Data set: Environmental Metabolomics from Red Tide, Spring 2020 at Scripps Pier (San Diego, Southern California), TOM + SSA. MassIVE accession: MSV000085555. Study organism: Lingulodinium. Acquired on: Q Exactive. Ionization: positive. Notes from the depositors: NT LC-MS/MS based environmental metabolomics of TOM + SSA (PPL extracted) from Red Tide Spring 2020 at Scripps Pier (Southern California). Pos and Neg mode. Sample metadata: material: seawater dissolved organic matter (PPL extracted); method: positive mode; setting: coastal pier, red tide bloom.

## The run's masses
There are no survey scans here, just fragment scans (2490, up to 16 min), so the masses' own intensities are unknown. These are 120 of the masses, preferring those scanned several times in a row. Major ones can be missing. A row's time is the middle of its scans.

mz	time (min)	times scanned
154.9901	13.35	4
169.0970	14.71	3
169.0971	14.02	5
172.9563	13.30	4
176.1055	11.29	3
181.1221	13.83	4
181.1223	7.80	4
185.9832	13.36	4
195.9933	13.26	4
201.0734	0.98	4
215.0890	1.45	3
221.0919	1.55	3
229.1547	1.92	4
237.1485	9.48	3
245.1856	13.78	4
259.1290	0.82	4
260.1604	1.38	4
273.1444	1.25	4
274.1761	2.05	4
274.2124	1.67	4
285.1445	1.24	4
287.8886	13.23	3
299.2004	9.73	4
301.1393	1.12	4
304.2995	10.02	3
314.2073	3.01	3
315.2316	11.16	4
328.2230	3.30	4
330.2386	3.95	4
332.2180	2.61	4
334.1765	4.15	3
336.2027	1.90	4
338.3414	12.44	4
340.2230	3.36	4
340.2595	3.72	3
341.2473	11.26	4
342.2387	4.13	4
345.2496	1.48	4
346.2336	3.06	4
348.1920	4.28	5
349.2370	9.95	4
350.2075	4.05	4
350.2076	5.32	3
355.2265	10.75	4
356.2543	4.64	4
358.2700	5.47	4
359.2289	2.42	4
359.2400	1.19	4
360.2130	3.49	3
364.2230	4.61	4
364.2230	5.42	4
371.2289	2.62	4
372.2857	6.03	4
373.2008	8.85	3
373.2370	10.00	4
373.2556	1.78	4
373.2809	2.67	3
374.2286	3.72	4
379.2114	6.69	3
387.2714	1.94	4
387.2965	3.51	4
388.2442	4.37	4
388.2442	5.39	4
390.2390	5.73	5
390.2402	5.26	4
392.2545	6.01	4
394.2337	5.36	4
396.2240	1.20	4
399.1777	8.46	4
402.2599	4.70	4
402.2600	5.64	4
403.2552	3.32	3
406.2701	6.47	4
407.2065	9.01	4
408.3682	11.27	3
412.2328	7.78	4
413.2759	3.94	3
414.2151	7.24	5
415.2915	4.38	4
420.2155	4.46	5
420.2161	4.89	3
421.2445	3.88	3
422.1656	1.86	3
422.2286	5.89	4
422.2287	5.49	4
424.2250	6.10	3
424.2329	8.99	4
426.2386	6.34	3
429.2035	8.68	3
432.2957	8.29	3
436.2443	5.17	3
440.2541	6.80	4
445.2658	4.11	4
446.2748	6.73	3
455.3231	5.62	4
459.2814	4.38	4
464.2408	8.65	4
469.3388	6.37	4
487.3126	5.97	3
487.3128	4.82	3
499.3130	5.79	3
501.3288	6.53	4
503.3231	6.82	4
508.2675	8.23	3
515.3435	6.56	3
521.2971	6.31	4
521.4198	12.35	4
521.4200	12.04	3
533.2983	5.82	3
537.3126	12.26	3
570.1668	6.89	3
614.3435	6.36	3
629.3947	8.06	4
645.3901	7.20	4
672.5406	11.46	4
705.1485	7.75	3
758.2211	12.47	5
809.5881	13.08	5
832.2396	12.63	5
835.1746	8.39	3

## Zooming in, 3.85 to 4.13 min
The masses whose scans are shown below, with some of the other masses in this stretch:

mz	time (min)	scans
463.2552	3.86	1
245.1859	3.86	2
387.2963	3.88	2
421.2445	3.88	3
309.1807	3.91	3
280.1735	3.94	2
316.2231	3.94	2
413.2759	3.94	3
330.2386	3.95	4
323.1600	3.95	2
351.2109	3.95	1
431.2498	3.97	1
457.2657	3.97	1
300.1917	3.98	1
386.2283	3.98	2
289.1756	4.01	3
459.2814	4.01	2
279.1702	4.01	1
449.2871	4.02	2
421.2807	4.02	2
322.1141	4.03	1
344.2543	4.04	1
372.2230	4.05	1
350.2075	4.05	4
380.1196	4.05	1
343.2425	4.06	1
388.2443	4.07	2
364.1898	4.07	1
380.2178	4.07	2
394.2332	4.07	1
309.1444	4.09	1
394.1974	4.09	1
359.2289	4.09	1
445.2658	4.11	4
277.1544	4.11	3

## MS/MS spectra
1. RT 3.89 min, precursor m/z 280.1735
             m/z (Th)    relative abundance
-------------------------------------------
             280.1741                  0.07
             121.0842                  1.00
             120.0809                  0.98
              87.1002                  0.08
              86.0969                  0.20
Tentative composition C15H23N2O3+. Likely class: Carboxylic acids and derivatives. The selected precursor is its M+1 isotope peak.

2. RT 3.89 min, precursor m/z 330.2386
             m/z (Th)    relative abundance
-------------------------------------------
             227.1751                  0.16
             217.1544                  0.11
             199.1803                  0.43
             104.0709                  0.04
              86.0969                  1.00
Likely formula C16H31N3O4 ([M+H]+, ion C16H32N3O4+).
Peak assignments: 86.0969: C5H12N+ | 104.0709: C4H10NO2+ | 199.1803: C11H23N2O+ | 217.1544: C10H21N2O3+ | 227.1751: C12H23N2O2+

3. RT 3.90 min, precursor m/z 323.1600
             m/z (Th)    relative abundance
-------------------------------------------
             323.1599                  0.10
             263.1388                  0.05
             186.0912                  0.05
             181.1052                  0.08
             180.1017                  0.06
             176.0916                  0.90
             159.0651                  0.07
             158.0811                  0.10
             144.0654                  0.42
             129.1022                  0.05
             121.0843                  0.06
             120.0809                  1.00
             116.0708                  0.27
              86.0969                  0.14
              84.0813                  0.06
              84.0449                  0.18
Likely COC(=O)CCC(NC(=O)C(N)Cc1ccccc1)C(=O)OC or a close isomer (C16H22N2O5, [M+H]+).
Peak assignments: 84.0449: C4H6NO+ | 84.0813: C5H10N+ | 86.0969: C5H12N+ | 116.0708: C5H10NO2+ | 129.1022: C6H13N2O+ | 144.0654: C6H10NO3+ | 158.0811: C7H12NO3+ | 159.0651: C7H11O4+ | 176.0916: C7H14NO4+ | 180.1017: C10H14NO2+ | 186.0912: C12H12NO+ | 263.1388: C14H19N2O3+ (C2H4O2 lost) | 323.1599: C16H23N2O5+ (precursor)

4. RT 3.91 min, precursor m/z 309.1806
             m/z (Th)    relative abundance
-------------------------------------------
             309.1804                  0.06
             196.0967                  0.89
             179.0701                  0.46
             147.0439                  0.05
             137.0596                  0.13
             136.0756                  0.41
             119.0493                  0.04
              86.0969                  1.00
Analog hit: Ile-Tyr | CCC(C)C(N)C(=O)NC(Cc1ccc(O)cc1)C(=O)O | [M+H]+ | delta +14.0157 | +CH2. Formula C16H24N2O4, [M+H]+. Most simply one more CH2 (methylated form or homolog), position undetermined. The formula is firmer than the structure.
Peak assignments: 86.0969: C5H12N+ | 119.0493: C8H7O+ | 136.0756: C8H10NO+ | 137.0596: C8H9O2+ | 147.0439: C9H7O2+ | 179.0701: C10H11O3+ | 196.0967: C10H14NO3+ | 309.1804: C16H25N2O4+ (precursor)

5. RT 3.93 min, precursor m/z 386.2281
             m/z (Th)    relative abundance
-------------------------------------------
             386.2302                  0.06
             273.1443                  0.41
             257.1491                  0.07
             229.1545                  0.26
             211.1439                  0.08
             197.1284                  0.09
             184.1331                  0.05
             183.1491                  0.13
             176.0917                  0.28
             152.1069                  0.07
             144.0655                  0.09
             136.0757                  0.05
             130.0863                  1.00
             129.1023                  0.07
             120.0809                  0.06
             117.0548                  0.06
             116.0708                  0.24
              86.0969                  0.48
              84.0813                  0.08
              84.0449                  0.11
Likely formula C18H31N3O6 ([M+H]+, ion C18H32N3O6+).
Peak assignments: 84.0449: C4H6NO+ | 84.0813: C5H10N+ | 86.0969: C5H12N+ | 116.0708: C5H10NO2+ | 117.0548: C5H9O3+ | 129.1023: C6H13N2O+ | 130.0863: C6H12NO2+ | 136.0757: C8H10NO+ | 144.0655: C6H10NO3+ | 152.1069: C9H14NO+ | 176.0917: C7H14NO4+ | 183.1491: C10H19N2O+ | 184.1331: C10H18NO2+ | 197.1284: C10H17N2O2+ | 211.1439: C11H19N2O2+ | 229.1545: C11H21N2O3+ | 257.1491: C12H21N2O4+ | 273.1443: C12H21N2O5+ | 386.2302: C18H32N3O6+ (precursor)

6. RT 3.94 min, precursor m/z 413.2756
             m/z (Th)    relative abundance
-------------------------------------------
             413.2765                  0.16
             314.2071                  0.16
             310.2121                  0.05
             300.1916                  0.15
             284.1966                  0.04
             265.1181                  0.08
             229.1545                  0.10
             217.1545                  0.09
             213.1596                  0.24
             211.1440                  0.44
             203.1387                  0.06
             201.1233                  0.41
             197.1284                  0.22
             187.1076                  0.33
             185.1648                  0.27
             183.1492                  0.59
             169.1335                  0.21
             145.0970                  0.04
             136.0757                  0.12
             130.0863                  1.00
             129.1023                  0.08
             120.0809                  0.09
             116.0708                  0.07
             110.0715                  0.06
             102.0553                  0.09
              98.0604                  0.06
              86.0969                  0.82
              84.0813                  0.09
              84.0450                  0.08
Tentative composition C20H37N4O5+.
Peak assignments: 84.0450: C4H6NO+ | 84.0813: C5H10N+ | 86.0969: C5H12N+ | 98.0604: C5H8NO+ | 102.0553: C4H8NO2+ | 110.0715: C5H8N3+ | 116.0708: C5H10NO2+ | 129.1023: C6H13N2O+ | 130.0863: C6H12NO2+ | 136.0757: C8H10NO+ | 145.0970: C6H13N2O2+ | 169.1335: C9H17N2O+ | 183.1492: C10H19N2O+ | 185.1648: C10H21N2O+ | 187.1076: C8H15N2O3+ | 197.1284: C10H17N2O2+ | 201.1233: C9H17N2O3+ | 203.1387: C9H19N2O3+ | 211.1440: C11H19N2O2+ | 213.1596: C11H21N2O2+ | 217.1545: C10H21N2O3+ | 229.1545: C11H21N2O3+ | 284.1966: C14H26N3O3+ | 300.1916: C14H26N3O4+ | 314.2071: C15H28N3O4+ (C5H9NO lost) | 413.2765: C20H37N4O5+ (precursor)

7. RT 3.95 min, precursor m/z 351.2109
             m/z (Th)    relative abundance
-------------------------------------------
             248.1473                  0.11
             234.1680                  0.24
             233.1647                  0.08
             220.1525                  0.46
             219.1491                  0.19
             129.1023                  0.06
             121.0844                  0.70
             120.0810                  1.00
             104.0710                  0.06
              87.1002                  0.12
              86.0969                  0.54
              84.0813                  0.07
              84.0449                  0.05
Tentative composition C18H28N3O4+. The selected precursor is its M+1 isotope peak.

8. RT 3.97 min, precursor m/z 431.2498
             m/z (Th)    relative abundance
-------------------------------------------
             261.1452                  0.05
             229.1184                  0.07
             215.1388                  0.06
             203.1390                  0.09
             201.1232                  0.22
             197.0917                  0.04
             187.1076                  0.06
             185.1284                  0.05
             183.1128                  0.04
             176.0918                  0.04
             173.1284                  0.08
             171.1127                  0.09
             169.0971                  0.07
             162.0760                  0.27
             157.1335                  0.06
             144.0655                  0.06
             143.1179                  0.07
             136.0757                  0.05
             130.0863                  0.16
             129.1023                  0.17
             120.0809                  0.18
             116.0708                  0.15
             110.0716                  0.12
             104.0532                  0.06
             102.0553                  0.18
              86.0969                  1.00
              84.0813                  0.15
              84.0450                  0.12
Tentative composition C19H35N4O7+.
Peak assignments: 84.0450: C4H6NO+ | 84.0813: C5H10N+ | 86.0969: C5H12N+ | 102.0553: C4H8NO2+ | 110.0716: C5H8N3+ | 116.0708: C5H10NO2+ | 129.1023: C6H13N2O+ | 130.0863: C6H12NO2+ | 136.0757: C8H10NO+ | 143.1179: C7H15N2O+ | 144.0655: C6H10NO3+ | 157.1335: C8H17N2O+ | 162.0760: C6H12NO4+ | 169.0971: C8H13N2O2+ | 171.1127: C8H15N2O2+ | 173.1284: C8H17N2O2+ | 176.0918: C7H14NO4+ | 183.1128: C9H15N2O2+ | 185.1284: C9H17N2O2+ | 187.1076: C8H15N2O3+ | 197.0917: C9H13N2O3+ | 201.1232: C9H17N2O3+ | 203.1390: C9H19N2O3+ | 215.1388: C10H19N2O3+ | 229.1184: C10H17N2O4+ | 261.1452: C11H21N2O5+

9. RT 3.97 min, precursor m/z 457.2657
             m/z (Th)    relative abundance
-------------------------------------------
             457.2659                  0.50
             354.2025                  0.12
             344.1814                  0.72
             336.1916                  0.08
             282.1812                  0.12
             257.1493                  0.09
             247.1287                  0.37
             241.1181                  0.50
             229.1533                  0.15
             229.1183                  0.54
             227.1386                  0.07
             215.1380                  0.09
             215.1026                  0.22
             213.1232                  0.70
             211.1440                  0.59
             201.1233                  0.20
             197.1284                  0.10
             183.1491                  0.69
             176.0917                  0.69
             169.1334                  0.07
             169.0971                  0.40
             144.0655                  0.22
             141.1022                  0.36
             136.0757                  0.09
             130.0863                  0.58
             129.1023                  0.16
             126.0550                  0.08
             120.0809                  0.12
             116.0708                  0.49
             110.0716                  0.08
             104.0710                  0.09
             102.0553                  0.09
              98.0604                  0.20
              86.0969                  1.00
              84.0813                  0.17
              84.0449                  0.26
Likely formula C21H36N4O7 ([M+H]+, ion C21H37N4O7+).
Peak assignments: 84.0449: C4H6NO+ | 84.0813: C5H10N+ | 86.0969: C5H12N+ | 98.0604: C5H8NO+ | 102.0553: C4H8NO2+ | 104.0710: C4H10NO2+ | 110.0716: C5H8N3+ | 116.0708: C5H10NO2+ | 126.0550: C6H8NO2+ | 129.1023: C6H13N2O+ | 130.0863: C6H12NO2+ | 136.0757: C8H10NO+ | 141.1022: C7H13N2O+ | 144.0655: C6H10NO3+ | 169.0971: C8H13N2O2+ | 169.1334: C9H17N2O+ | 176.0917: C7H14NO4+ | 183.1491: C10H19N2O+ | 197.1284: C10H17N2O2+ | 201.1233: C9H17N2O3+ | 211.1440: C11H19N2O2+ | 213.1232: C10H17N2O3+ | 215.1026: C9H15N2O4+ | 227.1386: C11H19N2O3+ | 229.1183: C10H17N2O4+ | 241.1181: C11H17N2O4+ | 247.1287: C10H19N2O5+ | 257.1493: C12H21N2O4+ | 282.1812: C14H24N3O3+ | 336.1916: C17H26N3O4+ | 344.1814: C15H26N3O6+ | 354.2025: C17H28N3O5+ | 457.2659: C21H37N4O7+ (precursor)

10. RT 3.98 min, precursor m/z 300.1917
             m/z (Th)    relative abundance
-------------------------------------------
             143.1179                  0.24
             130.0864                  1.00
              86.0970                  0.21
Likely formula C14H25N3O4 ([M+H]+, ion C14H26N3O4+).
Peak assignments: 86.0970: C5H12N+ | 130.0864: C6H12NO2+ | 143.1179: C7H15N2O+

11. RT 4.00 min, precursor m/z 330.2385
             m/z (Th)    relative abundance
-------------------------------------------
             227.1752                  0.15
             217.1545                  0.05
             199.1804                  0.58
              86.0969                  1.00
Likely formula C16H31N3O4 ([M+H]+, ion C16H32N3O4+).
Peak assignments: 86.0969: C5H12N+ | 199.1804: C11H23N2O+ | 217.1545: C10H21N2O3+ | 227.1752: C12H23N2O2+

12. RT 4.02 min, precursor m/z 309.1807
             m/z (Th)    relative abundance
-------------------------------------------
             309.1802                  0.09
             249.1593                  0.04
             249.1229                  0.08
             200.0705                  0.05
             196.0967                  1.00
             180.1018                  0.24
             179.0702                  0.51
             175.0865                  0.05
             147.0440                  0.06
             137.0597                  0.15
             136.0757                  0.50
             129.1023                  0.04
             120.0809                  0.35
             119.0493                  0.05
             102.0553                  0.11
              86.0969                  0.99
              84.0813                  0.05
Likely formula C16H24N2O4 ([M+H]+, ion C16H25N2O4+).
Peak assignments: 84.0813: C5H10N+ | 86.0969: C5H12N+ | 102.0553: C4H8NO2+ | 119.0493: C8H7O+ | 129.1023: C6H13N2O+ | 136.0757: C8H10NO+ | 137.0597: C8H9O2+ | 147.0440: C9H7O2+ | 175.0865: C10H11N2O+ | 179.0702: C10H11O3+ | 180.1018: C10H14NO2+ | 196.0967: C10H14NO3+ | 249.1229: C13H17N2O3+ (C3H8O lost) | 249.1593: C14H21N2O2+ (C2H4O2 lost) | 309.1802: C16H25N2O4+ (precursor)

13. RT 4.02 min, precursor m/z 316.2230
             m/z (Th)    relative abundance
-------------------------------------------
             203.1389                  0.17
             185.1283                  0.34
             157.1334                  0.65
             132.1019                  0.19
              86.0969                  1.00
Likely formula C15H29N3O4 ([M+H]+, ion C15H30N3O4+).
Peak assignments: 86.0969: C5H12N+ | 132.1019: C6H14NO2+ | 157.1334: C8H17N2O+ | 185.1283: C9H17N2O2+ | 203.1389: C9H19N2O3+
Structure candidates for C15H29N3O4 [M+H]+, most likely first: Leu-Ala-Leu, CC(C)CC(N)C(=O)NC(C)C(=O)NC(CC(C)C)C(=O)O: 0.13 | none of these: 0.87

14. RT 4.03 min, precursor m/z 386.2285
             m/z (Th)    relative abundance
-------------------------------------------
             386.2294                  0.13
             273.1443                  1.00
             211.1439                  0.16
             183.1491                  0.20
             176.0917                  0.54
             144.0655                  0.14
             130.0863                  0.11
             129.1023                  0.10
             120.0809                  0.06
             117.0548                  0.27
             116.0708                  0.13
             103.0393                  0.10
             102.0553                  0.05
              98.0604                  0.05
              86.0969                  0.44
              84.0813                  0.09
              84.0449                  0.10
Likely formula C18H31N3O6 ([M+H]+, ion C18H32N3O6+).
Peak assignments: 84.0449: C4H6NO+ | 84.0813: C5H10N+ | 86.0969: C5H12N+ | 98.0604: C5H8NO+ | 102.0553: C4H8NO2+ | 103.0393: C4H7O3+ | 116.0708: C5H10NO2+ | 117.0548: C5H9O3+ | 129.1023: C6H13N2O+ | 130.0863: C6H12NO2+ | 144.0655: C6H10NO3+ | 176.0917: C7H14NO4+ | 183.1491: C10H19N2O+ | 211.1439: C11H19N2O2+ | 273.1443: C12H21N2O5+ | 386.2294: C18H32N3O6+ (precursor)

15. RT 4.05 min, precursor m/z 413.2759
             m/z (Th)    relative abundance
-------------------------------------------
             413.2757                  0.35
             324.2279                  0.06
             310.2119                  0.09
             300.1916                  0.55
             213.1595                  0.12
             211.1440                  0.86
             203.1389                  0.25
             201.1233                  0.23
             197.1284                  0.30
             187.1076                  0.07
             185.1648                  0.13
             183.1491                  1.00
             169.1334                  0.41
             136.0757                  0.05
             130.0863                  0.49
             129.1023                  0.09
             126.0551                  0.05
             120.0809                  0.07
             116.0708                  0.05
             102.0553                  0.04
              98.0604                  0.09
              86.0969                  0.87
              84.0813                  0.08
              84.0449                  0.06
Likely formula C20H36N4O5 ([M+H]+, ion C20H37N4O5+).
Peak assignments: 84.0449: C4H6NO+ | 84.0813: C5H10N+ | 86.0969: C5H12N+ | 98.0604: C5H8NO+ | 102.0553: C4H8NO2+ | 116.0708: C5H10NO2+ | 126.0551: C6H8NO2+ | 129.1023: C6H13N2O+ | 130.0863: C6H12NO2+ | 136.0757: C8H10NO+ | 169.1334: C9H17N2O+ | 183.1491: C10H19N2O+ | 185.1648: C10H21N2O+ | 187.1076: C8H15N2O3+ | 197.1284: C10H17N2O2+ | 201.1233: C9H17N2O3+ | 203.1389: C9H19N2O3+ | 211.1440: C11H19N2O2+ | 213.1595: C11H21N2O2+ | 300.1916: C14H26N3O4+ | 324.2279: C17H30N3O3+ (C3H7NO2 lost) | 413.2757: C20H37N4O5+ (precursor)

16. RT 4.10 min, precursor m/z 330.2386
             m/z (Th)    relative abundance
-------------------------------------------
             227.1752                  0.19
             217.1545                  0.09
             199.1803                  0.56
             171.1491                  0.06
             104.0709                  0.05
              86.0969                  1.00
Likely formula C16H31N3O4 ([M+H]+, ion C16H32N3O4+).
Peak assignments: 86.0969: C5H12N+ | 104.0709: C4H10NO2+ | 171.1491: C9H19N2O+ | 199.1803: C11H23N2O+ | 217.1545: C10H21N2O3+ | 227.1752: C12H23N2O2+

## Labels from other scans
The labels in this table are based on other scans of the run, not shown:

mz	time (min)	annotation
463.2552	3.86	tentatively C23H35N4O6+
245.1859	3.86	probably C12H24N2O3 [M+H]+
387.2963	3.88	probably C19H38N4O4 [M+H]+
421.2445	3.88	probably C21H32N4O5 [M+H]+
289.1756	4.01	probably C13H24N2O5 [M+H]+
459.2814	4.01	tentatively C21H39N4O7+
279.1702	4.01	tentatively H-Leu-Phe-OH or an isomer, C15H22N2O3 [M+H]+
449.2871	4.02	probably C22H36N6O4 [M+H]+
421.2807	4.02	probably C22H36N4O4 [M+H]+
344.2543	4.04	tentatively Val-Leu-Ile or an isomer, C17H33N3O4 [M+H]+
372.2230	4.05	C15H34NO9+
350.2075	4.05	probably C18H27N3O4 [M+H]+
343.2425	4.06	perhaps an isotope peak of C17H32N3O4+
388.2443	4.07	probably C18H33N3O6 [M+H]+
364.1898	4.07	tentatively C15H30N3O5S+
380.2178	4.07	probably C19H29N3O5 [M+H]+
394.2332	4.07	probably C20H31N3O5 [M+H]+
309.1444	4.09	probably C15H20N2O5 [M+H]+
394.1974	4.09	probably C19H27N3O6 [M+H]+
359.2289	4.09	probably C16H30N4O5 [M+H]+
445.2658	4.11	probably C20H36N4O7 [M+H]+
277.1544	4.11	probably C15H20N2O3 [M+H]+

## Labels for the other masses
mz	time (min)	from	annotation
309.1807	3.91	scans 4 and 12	probably C16H24N2O4 [M+H]+
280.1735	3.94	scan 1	perhaps an isotope peak of C15H23N2O3+
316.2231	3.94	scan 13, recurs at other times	probably C15H29N3O4 [M+H]+ (perhaps background, or a peak's tail)
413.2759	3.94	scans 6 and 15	probably C20H36N4O5 [M+H]+
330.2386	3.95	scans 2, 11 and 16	probably C16H31N3O4 [M+H]+
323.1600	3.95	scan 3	likely COC(=O)CCC(NC(=O)C(N)Cc1ccccc1)C(=O)OC or an isomer, C16H22N2O5 [M+H]+
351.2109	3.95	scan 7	perhaps an isotope peak of C18H28N3O4+
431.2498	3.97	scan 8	tentatively C19H35N4O7+
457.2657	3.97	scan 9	probably C21H36N4O7 [M+H]+
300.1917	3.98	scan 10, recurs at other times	probably C14H25N3O4 [M+H]+ (perhaps background, or a peak's tail)
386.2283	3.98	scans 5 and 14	probably C18H31N3O6 [M+H]+
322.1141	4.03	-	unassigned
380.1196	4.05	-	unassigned